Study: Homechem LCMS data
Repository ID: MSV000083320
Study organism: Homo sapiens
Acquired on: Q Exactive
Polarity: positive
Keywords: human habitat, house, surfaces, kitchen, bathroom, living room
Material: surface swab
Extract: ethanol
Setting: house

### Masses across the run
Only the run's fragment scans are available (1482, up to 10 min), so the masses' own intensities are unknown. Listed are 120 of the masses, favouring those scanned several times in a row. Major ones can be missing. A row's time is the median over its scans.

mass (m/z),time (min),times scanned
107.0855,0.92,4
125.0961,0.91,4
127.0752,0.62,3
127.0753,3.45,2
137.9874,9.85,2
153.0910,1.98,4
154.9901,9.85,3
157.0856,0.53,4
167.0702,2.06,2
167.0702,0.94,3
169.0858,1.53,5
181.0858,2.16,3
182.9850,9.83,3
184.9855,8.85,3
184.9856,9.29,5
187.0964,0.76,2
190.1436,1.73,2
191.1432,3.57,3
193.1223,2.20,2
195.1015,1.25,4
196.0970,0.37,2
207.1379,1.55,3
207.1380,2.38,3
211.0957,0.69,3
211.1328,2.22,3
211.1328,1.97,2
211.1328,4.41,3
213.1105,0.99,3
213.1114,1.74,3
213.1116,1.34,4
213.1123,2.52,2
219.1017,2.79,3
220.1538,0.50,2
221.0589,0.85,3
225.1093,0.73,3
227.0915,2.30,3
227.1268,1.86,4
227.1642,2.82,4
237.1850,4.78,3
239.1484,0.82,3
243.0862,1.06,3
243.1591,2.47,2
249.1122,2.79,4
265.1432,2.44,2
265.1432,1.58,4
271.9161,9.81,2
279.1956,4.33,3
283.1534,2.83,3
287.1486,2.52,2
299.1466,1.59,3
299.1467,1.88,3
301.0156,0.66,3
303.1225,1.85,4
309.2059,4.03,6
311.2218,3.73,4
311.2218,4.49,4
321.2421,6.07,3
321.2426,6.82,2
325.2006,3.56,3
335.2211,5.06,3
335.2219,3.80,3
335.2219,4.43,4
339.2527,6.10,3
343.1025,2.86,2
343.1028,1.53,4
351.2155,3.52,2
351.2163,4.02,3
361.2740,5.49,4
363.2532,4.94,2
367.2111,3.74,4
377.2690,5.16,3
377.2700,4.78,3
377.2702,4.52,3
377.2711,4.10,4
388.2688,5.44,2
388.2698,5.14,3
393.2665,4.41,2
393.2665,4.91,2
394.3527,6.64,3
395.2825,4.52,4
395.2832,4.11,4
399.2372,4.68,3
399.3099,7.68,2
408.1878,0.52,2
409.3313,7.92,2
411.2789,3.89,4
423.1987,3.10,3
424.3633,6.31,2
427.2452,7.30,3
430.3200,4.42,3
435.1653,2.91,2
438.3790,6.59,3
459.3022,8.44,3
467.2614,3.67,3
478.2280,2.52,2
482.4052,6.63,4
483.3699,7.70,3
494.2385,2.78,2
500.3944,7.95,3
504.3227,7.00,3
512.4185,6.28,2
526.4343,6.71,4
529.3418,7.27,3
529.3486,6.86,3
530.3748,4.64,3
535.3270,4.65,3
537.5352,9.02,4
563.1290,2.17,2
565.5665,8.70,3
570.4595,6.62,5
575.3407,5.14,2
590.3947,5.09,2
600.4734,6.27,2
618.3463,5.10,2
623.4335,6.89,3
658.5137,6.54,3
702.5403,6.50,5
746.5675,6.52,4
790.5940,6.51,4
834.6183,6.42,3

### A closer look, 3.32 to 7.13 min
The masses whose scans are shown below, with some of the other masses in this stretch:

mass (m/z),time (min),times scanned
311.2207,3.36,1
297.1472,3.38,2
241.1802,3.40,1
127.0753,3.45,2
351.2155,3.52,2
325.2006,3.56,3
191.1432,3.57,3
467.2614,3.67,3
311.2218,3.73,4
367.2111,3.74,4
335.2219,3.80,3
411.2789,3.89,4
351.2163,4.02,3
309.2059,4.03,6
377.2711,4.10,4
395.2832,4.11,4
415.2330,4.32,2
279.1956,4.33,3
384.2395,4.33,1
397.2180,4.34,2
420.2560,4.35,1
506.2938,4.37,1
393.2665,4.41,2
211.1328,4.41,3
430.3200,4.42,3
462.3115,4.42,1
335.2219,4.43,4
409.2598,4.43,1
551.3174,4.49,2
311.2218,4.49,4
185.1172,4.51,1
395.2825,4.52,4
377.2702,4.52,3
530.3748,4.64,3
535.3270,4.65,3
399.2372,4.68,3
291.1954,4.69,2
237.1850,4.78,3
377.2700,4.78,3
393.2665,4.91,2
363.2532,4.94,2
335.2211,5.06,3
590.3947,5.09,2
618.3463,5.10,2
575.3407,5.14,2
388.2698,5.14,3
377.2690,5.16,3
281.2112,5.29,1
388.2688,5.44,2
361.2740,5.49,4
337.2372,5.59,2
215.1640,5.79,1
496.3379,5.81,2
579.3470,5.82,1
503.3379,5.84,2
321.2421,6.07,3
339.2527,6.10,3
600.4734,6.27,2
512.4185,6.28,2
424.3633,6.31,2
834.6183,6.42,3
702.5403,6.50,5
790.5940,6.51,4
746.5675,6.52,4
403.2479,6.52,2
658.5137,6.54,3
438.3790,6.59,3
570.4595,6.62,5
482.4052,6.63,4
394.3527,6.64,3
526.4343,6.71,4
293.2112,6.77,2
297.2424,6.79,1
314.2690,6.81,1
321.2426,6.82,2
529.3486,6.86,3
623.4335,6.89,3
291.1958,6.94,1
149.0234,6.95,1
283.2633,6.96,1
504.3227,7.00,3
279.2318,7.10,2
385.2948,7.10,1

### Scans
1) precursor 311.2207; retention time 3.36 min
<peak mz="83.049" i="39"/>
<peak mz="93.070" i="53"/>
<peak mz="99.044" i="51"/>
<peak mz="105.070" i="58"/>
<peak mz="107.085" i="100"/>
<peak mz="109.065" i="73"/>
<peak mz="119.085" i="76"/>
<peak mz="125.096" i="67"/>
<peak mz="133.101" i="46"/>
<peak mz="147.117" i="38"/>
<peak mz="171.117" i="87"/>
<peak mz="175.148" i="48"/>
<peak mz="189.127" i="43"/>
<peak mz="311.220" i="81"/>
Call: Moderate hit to Sterebin A, CC(=O)C=CC1C(C)(O)C(O)C(O)C2C(C)(C)CCCC21C; C18H30O4 as [M+H]+. The formula is firmer than the structure. Class: Prenol lipids.
Peaks:
83.049: C5H7O+
93.070: C7H9+
99.044: C5H7O2+
105.070: C8H9+
107.085: C8H11+
109.065: C7H9O+
119.085: C9H11+
147.117: C11H15+
171.117: C13H15+
175.148: C13H19+
311.220: precursor

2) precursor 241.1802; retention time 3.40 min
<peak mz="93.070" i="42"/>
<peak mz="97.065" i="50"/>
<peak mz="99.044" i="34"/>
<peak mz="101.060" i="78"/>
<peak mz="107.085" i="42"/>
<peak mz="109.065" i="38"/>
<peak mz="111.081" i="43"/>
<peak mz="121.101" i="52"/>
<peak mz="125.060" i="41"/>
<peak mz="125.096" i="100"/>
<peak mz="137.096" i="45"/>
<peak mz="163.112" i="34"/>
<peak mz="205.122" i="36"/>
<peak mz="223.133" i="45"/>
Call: C14H25O3+; most likely C14H24O3 as [M+H]+. No structure assigned. (p = 0.82).
Peaks:
93.070: C7H9+
97.065: C6H9O+
99.044: C5H7O2+
101.060: C5H9O2+
107.085: C8H11+
109.065: C7H9O+
111.081: C7H11O+
125.060: C7H9O2+
137.096: C9H13O+
163.112: C11H15O+

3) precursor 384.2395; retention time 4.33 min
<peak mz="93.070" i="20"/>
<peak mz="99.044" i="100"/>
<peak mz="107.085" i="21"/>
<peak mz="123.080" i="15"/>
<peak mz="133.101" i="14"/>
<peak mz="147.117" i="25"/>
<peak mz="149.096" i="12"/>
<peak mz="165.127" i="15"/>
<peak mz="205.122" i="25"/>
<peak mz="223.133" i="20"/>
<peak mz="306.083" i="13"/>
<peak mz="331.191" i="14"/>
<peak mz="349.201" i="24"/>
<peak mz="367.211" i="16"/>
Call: Neutral losses: H2O + NH3 to 349.201. Ranked ion formulas (unconfirmed): C20H34NO6+ 0.52. If right, neutral C20H30O6, [M+NH4]+. Assuming C20H34NO6+: assigned product ions: 367.211 C20H31O6+, 349.201 C20H29O5+, 331.191 C20H27O4+, 223.133 C13H19O3+, 205.122 C13H17O2+, 165.127 C11H17O+, 149.096 C10H13O+, 147.117 C11H15+, 107.085 C8H11+, 99.044 C5H7O2+, 93.070 C7H9+. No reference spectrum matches.

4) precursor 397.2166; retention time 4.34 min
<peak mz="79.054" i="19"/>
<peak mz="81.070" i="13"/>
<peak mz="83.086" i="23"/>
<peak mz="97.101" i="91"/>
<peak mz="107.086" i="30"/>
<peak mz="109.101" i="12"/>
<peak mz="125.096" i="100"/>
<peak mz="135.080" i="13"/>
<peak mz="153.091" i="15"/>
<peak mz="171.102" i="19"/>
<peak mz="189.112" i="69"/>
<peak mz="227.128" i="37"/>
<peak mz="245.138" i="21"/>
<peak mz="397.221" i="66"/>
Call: Low-mass fragments fit 171.102 C9H15O3+, 109.101 C8H13+, 107.086 C8H11+, 97.101 C7H13+, 83.086 C6H11+, 81.070 C6H9+, 79.054 C6H7+. Ranked ion formulas (unconfirmed): C18H38O5PS+ 0.48. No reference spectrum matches.

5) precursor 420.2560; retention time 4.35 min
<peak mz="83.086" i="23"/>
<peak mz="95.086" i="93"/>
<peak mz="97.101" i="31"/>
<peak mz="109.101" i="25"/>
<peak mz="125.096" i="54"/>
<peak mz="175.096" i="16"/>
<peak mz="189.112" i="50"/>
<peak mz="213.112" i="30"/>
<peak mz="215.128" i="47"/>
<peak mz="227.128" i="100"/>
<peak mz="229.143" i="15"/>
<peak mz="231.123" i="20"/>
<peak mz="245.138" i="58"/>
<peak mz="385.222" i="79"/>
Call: Low-mass fragments fit 109.101 C8H13+, 97.101 C7H13+, 95.086 C7H11+, 83.086 C6H11+. No formula scored well. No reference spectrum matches.

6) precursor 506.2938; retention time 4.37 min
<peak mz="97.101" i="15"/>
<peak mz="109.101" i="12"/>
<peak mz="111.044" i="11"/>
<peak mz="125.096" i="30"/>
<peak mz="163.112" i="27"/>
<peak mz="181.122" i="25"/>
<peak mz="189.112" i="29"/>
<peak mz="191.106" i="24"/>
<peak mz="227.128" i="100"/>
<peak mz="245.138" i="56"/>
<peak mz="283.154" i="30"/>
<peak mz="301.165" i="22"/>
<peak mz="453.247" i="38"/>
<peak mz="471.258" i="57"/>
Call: Best ion formula, uncertain: C24H44NO10+. (p = 0.88).
Peaks:
97.101: C7H13+
109.101: C8H13+
111.044: C6H7O2+
163.112: C11H15O+
181.122: C11H17O2+
189.112: C9H17O4+
191.106: C12H15O2+
227.128: C12H19O4+
245.138: C12H21O5+
283.154: C15H23O5+
301.165: C15H25O6+
453.247: C24H37O8+
471.258: C24H39O9+

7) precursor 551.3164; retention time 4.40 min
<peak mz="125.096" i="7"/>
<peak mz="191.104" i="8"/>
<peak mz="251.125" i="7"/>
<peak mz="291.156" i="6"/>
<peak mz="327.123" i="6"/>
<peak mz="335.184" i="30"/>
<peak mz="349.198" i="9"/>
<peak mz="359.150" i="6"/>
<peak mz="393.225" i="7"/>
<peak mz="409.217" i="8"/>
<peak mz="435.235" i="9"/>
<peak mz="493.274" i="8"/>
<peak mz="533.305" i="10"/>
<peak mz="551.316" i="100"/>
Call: Best ion formula, uncertain: C28H48NaO9+. This scan alone may not settle the call. (p = 0.66).
Peaks:
191.104: C10H16NaO2+
251.125: C12H20NaO4+
291.156: C15H24NaO4+
349.198: C18H30NaO5+
393.225: C20H34NaO6+
435.235: C22H36NaO7+
551.316: precursor

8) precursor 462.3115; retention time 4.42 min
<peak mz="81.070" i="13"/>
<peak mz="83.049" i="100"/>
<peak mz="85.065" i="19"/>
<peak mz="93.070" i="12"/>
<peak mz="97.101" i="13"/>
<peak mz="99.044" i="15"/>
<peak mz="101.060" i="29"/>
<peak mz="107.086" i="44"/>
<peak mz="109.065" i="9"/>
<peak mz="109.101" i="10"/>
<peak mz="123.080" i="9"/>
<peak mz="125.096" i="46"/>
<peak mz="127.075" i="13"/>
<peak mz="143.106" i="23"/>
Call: Ranked ion formulas (unconfirmed): C29H40N3O2+ 0.68. If right, neutral C29H39N3O2, [M+H]+. Assuming C29H40N3O2+: fragment formulas: 143.106 C8H15O2+, 127.075 C7H11O2+, 109.101 C8H13+, 109.065 C7H9O+, 107.086 C8H11+, 101.060 C5H9O2+, 99.044 C5H7O2+, 97.101 C7H13+, 93.070 C7H9+, 85.065 C5H9O+, 83.049 C5H7O+, 81.070 C6H9+. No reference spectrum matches.

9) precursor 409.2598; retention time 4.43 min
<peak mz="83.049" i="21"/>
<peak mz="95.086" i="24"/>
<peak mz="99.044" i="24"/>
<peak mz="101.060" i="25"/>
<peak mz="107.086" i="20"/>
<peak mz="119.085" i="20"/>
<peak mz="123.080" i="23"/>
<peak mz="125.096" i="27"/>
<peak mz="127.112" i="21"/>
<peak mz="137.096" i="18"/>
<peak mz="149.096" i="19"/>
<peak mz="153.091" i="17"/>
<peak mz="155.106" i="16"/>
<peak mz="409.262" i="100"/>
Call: Ranked ion formulas (unconfirmed): C23H37O6+ 0.60; C24H33N4O2+ 0.39. Assuming C23H37O6+: fragment formulas: 155.106 C9H15O2+, 153.091 C9H13O2+, 149.096 C10H13O+, 137.096 C9H13O+, 127.112 C8H15O+, 119.085 C9H11+, 107.086 C8H11+, 101.060 C5H9O2+, 99.044 C5H7O2+, 95.086 C7H11+, 83.049 C5H7O+. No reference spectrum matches. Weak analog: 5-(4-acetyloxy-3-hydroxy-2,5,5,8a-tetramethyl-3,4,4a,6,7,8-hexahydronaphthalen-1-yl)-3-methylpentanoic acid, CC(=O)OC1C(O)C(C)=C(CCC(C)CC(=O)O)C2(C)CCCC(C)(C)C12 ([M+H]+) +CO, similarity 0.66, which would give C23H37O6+.

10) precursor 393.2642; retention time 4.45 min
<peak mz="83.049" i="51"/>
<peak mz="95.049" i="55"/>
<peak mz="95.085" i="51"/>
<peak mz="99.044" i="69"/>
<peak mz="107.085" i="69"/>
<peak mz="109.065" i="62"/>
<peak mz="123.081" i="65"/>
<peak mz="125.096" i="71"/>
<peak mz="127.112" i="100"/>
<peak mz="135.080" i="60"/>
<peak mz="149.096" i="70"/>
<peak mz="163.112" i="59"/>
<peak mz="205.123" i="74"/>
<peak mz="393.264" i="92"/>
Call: Best ion formula, uncertain: C23H37O5+. This scan alone may not settle the call. (p = 0.76).
Peaks:
83.049: C5H7O+
95.049: C6H7O+
95.085: C7H11+
99.044: C5H7O2+
107.085: C8H11+
109.065: C7H9O+
127.112: C8H15O+
149.096: C10H13O+
163.112: C11H15O+
205.123: C13H17O2+
393.264: precursor

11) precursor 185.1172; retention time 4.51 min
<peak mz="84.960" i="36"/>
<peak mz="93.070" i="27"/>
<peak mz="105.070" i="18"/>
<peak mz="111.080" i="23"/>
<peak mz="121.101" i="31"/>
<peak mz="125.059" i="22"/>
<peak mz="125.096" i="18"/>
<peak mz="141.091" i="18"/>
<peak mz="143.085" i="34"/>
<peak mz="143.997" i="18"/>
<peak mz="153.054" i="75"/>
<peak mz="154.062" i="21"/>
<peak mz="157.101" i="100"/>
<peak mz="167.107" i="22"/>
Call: C10H17O3+; most likely C10H16O3 as [M+H]+. No structure assigned.

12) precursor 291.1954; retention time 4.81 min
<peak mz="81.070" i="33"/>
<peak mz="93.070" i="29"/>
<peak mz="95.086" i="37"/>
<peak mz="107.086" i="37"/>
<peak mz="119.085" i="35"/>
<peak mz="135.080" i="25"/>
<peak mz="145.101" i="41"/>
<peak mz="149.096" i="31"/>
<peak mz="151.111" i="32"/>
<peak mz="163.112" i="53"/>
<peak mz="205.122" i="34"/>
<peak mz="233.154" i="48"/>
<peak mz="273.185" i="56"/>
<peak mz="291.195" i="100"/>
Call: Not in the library, but it fragments like Normethandrone (CC1(O)CCC2C3CCC4=CC(=O)CCC4C3CCC21C) offset by +1.9793 = +O -CH2. That gives C18H26O3 ([M+H]+). The scaffold is a hypothesis.
Peaks:
81.070: C6H9+
93.070: C7H9+
95.086: C7H11+
107.086: C8H11+
119.085: C9H11+
145.101: C11H13+
149.096: C10H13O+
151.111: C10H15O+
163.112: C11H15O+
233.154: C15H21O2+
273.185: C18H25O2+
291.195: precursor

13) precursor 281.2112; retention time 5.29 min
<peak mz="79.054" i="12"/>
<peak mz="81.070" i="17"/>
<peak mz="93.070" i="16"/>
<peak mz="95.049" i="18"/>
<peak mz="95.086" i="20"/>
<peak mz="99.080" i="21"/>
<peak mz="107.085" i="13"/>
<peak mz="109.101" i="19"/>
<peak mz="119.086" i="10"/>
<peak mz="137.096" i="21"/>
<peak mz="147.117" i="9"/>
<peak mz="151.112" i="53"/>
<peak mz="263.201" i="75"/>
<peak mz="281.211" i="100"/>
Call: C17H29O3+; most likely C17H28O3 as [M+H]+. No structure assigned. (p = 0.88).
Peaks:
79.054: C6H7+
81.070: C6H9+
93.070: C7H9+
95.049: C6H7O+
95.086: C7H11+
99.080: C6H11O+
107.085: C8H11+
109.101: C8H13+
119.086: C9H11+
137.096: C9H13O+
147.117: C11H15+
151.112: C10H15O+
263.201: C17H27O2+
281.211: precursor
Possible structures for C17H28O3 [M+H]+ (probability):
5-Pentyl-2-furanoctanoic acid, CCCCCc1ccc(CCCCCCCC(=O)O)o1 26%
something else 74%

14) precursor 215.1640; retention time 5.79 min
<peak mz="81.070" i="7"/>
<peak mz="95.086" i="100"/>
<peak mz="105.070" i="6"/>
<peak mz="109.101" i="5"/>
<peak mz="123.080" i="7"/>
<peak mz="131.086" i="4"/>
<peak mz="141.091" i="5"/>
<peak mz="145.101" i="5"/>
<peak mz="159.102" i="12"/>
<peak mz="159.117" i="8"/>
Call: C12H23O3+; most likely C12H22O3 as [M+H]+. No structure assigned. (p = 0.96).
Peaks:
81.070: C6H9+
95.086: C7H11+
105.070: C8H9+
109.101: C8H13+
131.086: C10H11+
141.091: C8H13O2+
145.101: C11H13+
159.102: C8H15O3+
Possible structures for C12H22O3 [M+H]+ (probability):
butyl 8-oxooctanoate, CCCCOC(=O)CCCCCCC=O 7%
butyl 7-oxooctanoate, CCCCOC(=O)CCCCCC(C)=O 3%
something else 90%

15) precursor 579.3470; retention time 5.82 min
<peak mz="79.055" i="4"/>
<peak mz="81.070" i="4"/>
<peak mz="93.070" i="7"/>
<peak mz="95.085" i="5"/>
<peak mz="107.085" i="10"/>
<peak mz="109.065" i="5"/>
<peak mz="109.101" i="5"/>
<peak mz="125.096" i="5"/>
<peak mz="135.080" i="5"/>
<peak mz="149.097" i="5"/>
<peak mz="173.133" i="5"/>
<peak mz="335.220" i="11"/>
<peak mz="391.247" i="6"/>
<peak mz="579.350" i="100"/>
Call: Low-mass fragments fit 109.101 C8H13+, 109.065 C7H9O+, 107.085 C8H11+, 95.085 C7H11+, 93.070 C7H9+, 81.070 C6H9+, 79.055 C6H7+. No formula scored well. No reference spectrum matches.

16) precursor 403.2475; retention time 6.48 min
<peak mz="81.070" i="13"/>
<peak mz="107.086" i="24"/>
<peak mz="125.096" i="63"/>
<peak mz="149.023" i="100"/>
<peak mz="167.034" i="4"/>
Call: C24H35O5+; most likely C24H34O5 as [M+H]+. No structure assigned. (p = 0.85). Likely class: Benzene and substituted derivatives.
Peaks:
81.070: C6H9+
107.086: C8H11+
149.023: C8H5O3+
167.034: C8H7O4+

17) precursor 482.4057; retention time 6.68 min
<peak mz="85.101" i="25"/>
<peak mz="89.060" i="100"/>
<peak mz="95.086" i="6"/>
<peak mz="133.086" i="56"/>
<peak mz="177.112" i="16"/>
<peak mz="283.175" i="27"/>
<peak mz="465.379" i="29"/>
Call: C25H56NO7+; most likely C25H52O7 as [M+NH4]+. No structure assigned. (p = 0.97). Likely class: Organooxygen compounds.
Peaks:
85.101: C6H13+
95.086: C7H11+
283.175: C12H27O7+
465.379: C25H53O7+

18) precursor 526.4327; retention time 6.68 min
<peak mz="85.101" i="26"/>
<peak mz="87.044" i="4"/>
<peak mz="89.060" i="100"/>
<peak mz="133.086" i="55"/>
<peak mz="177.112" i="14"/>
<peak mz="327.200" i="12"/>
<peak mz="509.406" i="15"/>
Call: C27H60NO8+; most likely C27H56O8 as [M+NH4]+. No structure assigned. (p = 0.95). Likely class: Organooxygen compounds.
Peaks:
85.101: C6H13+
87.044: C4H7O2+
327.200: C14H31O8+
509.406: C27H57O8+
Possible structures for C27H56O8 [M+NH4]+ (probability):
CCCCCCCCCCCCCOCCOCCOCCOCCOCCOCCOCCO 19%
CCCCCCCCCCCC(C)OCCOCCOCCOCCOCCOCCOCCO (in silico) 10%
something else 71%

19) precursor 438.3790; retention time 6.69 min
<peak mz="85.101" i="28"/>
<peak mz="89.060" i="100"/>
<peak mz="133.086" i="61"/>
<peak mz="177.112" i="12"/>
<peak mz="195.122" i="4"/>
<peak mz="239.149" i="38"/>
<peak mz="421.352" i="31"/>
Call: C23H52NO6+; most likely C23H48O6 as [M+NH4]+. No structure assigned. (p = 0.98). Likely class: Organooxygen compounds.
Peaks:
85.101: C6H13+
195.122: C8H19O5+
239.149: C10H23O6+
421.352: C23H49O6+

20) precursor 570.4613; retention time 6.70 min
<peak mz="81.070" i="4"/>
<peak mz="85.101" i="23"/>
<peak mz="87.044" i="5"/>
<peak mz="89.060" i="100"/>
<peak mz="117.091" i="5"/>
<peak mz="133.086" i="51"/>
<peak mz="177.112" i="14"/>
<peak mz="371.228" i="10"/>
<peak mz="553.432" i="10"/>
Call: C29H64NO9+; most likely C29H60O9 as [M+NH4]+. No structure assigned. (p = 0.97). Likely class: Organooxygen compounds.
Peaks:
81.070: C6H9+
85.101: C6H13+
87.044: C4H7O2+
89.060: C4H9O2+
117.091: C6H13O2+
177.112: C8H17O4+
371.228: C16H35O9+
553.432: C29H61O9+

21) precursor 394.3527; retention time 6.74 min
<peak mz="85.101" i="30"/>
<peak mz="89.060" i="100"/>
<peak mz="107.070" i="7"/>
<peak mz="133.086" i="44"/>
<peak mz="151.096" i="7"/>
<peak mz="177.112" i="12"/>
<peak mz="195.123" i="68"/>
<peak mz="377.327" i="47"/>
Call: C21H48NO5+; most likely C21H44O5 as [M+NH4]+. No structure assigned. (p = 0.94). Likely class: Organooxygen compounds.
Peaks:
85.101: C6H13+
107.070: C4H11O3+
151.096: C6H15O4+
195.123: C8H19O5+
377.327: C21H45O5+
Possible structures for C21H44O5 [M+NH4]+ (probability):
2-[2-[2-(2-tridecoxyethoxy)ethoxy]ethoxy]ethanol, CCCCCCCCCCCCCOCCOCCOCCOCCO 13%
2-[2-[2-(2-tridecan-7-yloxyethoxy)ethoxy]ethoxy]ethanol, CCCCCCC(CCCCCC)OCCOCCOCCOCCO 6%
CCCCCCCCCCCC(C)OCCOCCOCCOCCO (in silico) 4%
something else 77%

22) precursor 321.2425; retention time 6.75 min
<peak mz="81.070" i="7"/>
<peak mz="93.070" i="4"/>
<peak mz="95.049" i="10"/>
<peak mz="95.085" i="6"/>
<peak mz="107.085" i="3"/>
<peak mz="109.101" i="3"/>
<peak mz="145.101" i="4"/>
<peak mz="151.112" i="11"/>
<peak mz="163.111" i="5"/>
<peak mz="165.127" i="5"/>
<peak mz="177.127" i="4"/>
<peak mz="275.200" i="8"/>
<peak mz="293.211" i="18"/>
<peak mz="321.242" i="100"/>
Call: C20H33O3+; most likely C20H32O3 as [M+H]+. No structure assigned. (p = 0.80).
Peaks:
81.070: C6H9+
93.070: C7H9+
95.049: C6H7O+
95.085: C7H11+
107.085: C8H11+
109.101: C8H13+
145.101: C11H13+
151.112: C10H15O+
163.111: C11H15O+
165.127: C11H17O+
177.127: C12H17O+
275.200: C18H27O2+
293.211: C18H29O3+
321.242: precursor

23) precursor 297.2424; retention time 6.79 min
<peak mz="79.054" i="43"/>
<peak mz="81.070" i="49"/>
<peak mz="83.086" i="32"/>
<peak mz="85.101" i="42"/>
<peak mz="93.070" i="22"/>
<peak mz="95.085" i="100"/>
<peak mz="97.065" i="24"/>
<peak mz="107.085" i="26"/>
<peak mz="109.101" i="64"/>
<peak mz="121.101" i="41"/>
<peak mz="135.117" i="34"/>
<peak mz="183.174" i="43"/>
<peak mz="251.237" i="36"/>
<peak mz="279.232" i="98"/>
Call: The ion is C18H33O3+. (p = 1.00).
Peaks:
79.054: C6H7+
81.070: C6H9+
83.086: C6H11+
85.101: C6H13+
93.070: C7H9+
95.085: C7H11+
97.065: C6H9O+
107.085: C8H11+
109.101: C8H13+
135.117: C10H15+
183.174: C12H23O+
251.237: C17H31O+
279.232: C18H31O2+

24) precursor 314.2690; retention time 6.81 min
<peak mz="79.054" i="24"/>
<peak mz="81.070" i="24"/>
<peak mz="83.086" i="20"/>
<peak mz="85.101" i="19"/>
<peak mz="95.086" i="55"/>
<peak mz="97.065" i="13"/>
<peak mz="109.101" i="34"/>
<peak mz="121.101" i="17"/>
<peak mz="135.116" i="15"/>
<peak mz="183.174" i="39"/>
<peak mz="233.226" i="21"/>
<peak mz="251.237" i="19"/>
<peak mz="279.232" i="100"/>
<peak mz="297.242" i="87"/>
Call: The ion is C18H36NO3+. (p = 0.99).
Peaks:
79.054: C6H7+
81.070: C6H9+
83.086: C6H11+
85.101: C6H13+
95.086: C7H11+
97.065: C6H9O+
109.101: C8H13+
135.116: C10H15+
183.174: C12H23O+
233.226: C17H29+
251.237: C17H31O+
279.232: C18H31O2+
297.242: C18H33O3+

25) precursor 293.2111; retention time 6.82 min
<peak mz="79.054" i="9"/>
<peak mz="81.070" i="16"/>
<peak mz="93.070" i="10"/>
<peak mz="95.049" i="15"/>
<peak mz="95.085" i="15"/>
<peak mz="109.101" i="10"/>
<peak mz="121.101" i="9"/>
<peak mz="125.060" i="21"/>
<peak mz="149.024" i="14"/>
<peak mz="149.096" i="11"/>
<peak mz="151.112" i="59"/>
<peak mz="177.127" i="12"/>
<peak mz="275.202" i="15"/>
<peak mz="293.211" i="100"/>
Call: The ion is C18H29O3+. (p = 1.00).
Peaks:
79.054: C6H7+
81.070: C6H9+
93.070: C7H9+
95.049: C6H7O+
95.085: C7H11+
109.101: C8H13+
125.060: C7H9O2+
149.096: C10H13O+
151.112: C10H15O+
177.127: C12H17O+
275.202: C18H27O2+
293.211: precursor

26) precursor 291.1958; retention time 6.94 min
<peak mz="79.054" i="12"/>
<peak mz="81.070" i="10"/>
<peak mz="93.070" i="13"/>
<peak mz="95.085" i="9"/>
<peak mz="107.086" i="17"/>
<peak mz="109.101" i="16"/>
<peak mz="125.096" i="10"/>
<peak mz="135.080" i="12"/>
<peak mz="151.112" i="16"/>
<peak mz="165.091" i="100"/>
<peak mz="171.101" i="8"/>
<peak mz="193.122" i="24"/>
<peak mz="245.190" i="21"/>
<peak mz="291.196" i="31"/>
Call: The ion is C18H27O3+. (p = 1.00).
Peaks:
79.054: C6H7+
81.070: C6H9+
93.070: C7H9+
95.085: C7H11+
107.086: C8H11+
109.101: C8H13+
151.112: C10H15O+
165.091: C10H13O2+
171.101: C9H15O3+
193.122: C12H17O2+
245.190: C17H25O+
291.196: precursor

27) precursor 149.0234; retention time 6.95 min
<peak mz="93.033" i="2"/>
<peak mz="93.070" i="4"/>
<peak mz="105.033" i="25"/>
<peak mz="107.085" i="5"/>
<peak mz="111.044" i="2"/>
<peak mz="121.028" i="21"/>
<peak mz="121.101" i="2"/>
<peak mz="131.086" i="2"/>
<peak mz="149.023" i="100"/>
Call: The ion is C8H5O3+. (p = 1.00).
Peaks:
93.033: C6H5O+
105.033: C7H5O+
121.028: C7H5O2+
149.023: precursor

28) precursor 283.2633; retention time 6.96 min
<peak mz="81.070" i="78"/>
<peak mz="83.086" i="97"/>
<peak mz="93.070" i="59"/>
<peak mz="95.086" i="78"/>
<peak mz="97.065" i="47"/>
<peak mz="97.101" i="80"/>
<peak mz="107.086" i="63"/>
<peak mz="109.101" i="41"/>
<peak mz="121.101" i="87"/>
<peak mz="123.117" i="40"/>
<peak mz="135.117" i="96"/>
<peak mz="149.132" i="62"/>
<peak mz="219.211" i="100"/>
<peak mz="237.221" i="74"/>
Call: Level 3: C18H34O2 | [M+H]+ | FA 18:1 or isomer. Belongs to fatty acid.
Peaks:
81.070: C6H9+
83.086: C6H11+
93.070: C7H9+
95.086: C7H11+
97.065: C6H9O+
97.101: C7H13+
107.086: C8H11+
109.101: C8H13+
123.117: C9H15+
135.117: C10H15+
149.132: C11H17+
219.211: C16H27+

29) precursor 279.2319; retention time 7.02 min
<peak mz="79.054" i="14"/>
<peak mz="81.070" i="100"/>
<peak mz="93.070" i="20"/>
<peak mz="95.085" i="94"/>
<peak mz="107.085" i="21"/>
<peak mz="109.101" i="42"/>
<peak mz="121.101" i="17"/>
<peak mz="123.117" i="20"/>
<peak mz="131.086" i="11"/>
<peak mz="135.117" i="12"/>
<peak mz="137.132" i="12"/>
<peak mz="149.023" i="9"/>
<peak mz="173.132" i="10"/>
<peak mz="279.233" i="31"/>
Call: Lipid FA 18:3 (C18H30O2, [M+H]+), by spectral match. (fatty acid).
Peaks:
79.054: C6H7+
81.070: C6H9+
93.070: C7H9+
95.085: C7H11+
107.085: C8H11+
109.101: C8H13+
123.117: C9H15+
131.086: C10H11+
135.117: C10H15+
137.132: C10H17+
279.233: precursor

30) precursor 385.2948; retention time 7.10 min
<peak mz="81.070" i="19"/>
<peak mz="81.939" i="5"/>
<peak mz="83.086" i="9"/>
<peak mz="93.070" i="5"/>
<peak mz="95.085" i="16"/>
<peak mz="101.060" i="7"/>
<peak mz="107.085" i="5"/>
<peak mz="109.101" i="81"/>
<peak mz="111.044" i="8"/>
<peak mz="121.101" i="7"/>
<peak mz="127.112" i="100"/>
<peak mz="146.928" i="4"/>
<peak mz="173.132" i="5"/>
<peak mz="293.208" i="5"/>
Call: C22H41O5+; most likely C22H40O5 as [M+H]+. No structure assigned. (p = 0.73).
Peaks:
81.070: C6H9+
83.086: C6H11+
93.070: C7H9+
95.085: C7H11+
101.060: C5H9O2+
107.085: C8H11+
109.101: C8H13+
111.044: C6H7O2+
127.112: C8H15O+
173.132: C13H17+

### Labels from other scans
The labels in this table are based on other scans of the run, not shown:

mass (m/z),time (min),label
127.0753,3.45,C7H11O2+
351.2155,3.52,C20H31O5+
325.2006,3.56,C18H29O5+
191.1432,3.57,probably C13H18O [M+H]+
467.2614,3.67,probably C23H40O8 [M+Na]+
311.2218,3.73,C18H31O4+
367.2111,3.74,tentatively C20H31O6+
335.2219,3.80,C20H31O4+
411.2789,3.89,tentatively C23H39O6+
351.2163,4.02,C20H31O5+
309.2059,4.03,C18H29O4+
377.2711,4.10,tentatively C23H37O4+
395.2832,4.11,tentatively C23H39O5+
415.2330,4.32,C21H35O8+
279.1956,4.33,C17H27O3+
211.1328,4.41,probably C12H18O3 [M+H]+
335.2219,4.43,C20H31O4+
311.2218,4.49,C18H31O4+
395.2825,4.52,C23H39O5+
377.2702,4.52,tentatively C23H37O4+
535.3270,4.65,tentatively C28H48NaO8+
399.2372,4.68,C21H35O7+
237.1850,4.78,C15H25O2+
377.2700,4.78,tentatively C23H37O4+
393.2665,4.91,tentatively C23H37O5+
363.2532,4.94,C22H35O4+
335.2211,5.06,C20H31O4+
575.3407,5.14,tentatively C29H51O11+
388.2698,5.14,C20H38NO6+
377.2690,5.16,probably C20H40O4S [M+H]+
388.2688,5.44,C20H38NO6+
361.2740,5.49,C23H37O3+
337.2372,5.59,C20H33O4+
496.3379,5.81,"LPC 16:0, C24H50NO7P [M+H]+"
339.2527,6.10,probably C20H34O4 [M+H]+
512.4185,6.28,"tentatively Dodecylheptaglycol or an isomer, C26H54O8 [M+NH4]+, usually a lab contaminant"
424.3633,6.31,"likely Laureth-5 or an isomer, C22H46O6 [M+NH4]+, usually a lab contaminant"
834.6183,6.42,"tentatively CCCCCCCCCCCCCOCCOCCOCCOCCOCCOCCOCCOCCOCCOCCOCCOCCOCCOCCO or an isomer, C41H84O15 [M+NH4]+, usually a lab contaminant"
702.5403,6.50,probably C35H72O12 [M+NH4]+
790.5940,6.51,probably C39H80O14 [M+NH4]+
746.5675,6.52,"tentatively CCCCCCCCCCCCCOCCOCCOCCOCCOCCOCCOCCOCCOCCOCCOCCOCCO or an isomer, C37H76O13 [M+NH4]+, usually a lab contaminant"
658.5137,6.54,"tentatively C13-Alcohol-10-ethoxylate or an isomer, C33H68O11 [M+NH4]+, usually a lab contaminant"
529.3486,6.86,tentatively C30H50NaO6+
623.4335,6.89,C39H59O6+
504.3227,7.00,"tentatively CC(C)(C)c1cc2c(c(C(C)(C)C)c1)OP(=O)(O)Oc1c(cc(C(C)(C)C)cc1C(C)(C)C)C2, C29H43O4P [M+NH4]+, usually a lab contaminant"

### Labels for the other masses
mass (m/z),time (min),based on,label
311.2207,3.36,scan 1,"tentatively Sterebin A or an isomer, C18H30O4 [M+H]+"
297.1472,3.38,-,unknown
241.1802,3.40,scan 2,probably C14H24O3 [M+H]+
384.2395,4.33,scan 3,unknown
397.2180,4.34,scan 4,unknown
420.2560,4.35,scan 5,unknown
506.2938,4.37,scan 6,tentatively C24H44NO10+
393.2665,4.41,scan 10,tentatively C23H37O5+
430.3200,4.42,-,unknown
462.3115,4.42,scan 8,unknown
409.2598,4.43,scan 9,unknown
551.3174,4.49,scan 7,tentatively C28H48NaO9+
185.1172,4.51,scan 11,probably C10H16O3 [M+H]+
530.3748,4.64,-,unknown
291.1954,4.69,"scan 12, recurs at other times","probably C18H26O3 [M+H]+ (perhaps background, or a peak's tail)"
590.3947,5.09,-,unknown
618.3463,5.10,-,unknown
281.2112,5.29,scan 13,probably C17H28O3 [M+H]+
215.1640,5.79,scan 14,probably C12H22O3 [M+H]+
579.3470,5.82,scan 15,unknown
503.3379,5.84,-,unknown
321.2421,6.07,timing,probably [M+H-H2O]+ of the molecule that gives 339.2527 (C20H34O4)
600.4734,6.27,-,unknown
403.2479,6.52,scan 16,probably C24H34O5 [M+H]+
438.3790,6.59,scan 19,probably C23H48O6 [M+NH4]+
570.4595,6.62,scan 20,probably C29H60O9 [M+NH4]+
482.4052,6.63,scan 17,probably C25H52O7 [M+NH4]+
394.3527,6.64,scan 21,probably C21H44O5 [M+NH4]+
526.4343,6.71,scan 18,probably C27H56O8 [M+NH4]+
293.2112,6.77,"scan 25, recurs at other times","C18H29O3+ (perhaps background, or a peak's tail)"
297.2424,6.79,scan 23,C18H33O3+
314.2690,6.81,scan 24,C18H36NO3+
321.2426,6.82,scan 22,probably C20H32O3 [M+H]+
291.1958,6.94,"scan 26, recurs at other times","C18H27O3+ (perhaps background, or a peak's tail)"
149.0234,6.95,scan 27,C8H5O3+
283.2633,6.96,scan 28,"tentatively FA 18:1 or an isomer, C18H34O2 [M+H]+"
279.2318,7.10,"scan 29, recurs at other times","putatively FA 18:3, C18H30O2 [M+H]+ (perhaps background, or a peak's tail)"
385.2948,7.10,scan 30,probably C22H40O5 [M+H]+

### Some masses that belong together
- At 6.10 min, 2 masses probably come from one molecule, C20H34O4: 339.2527 [M+H]+ and 321.2421 [M+H-H2O]+.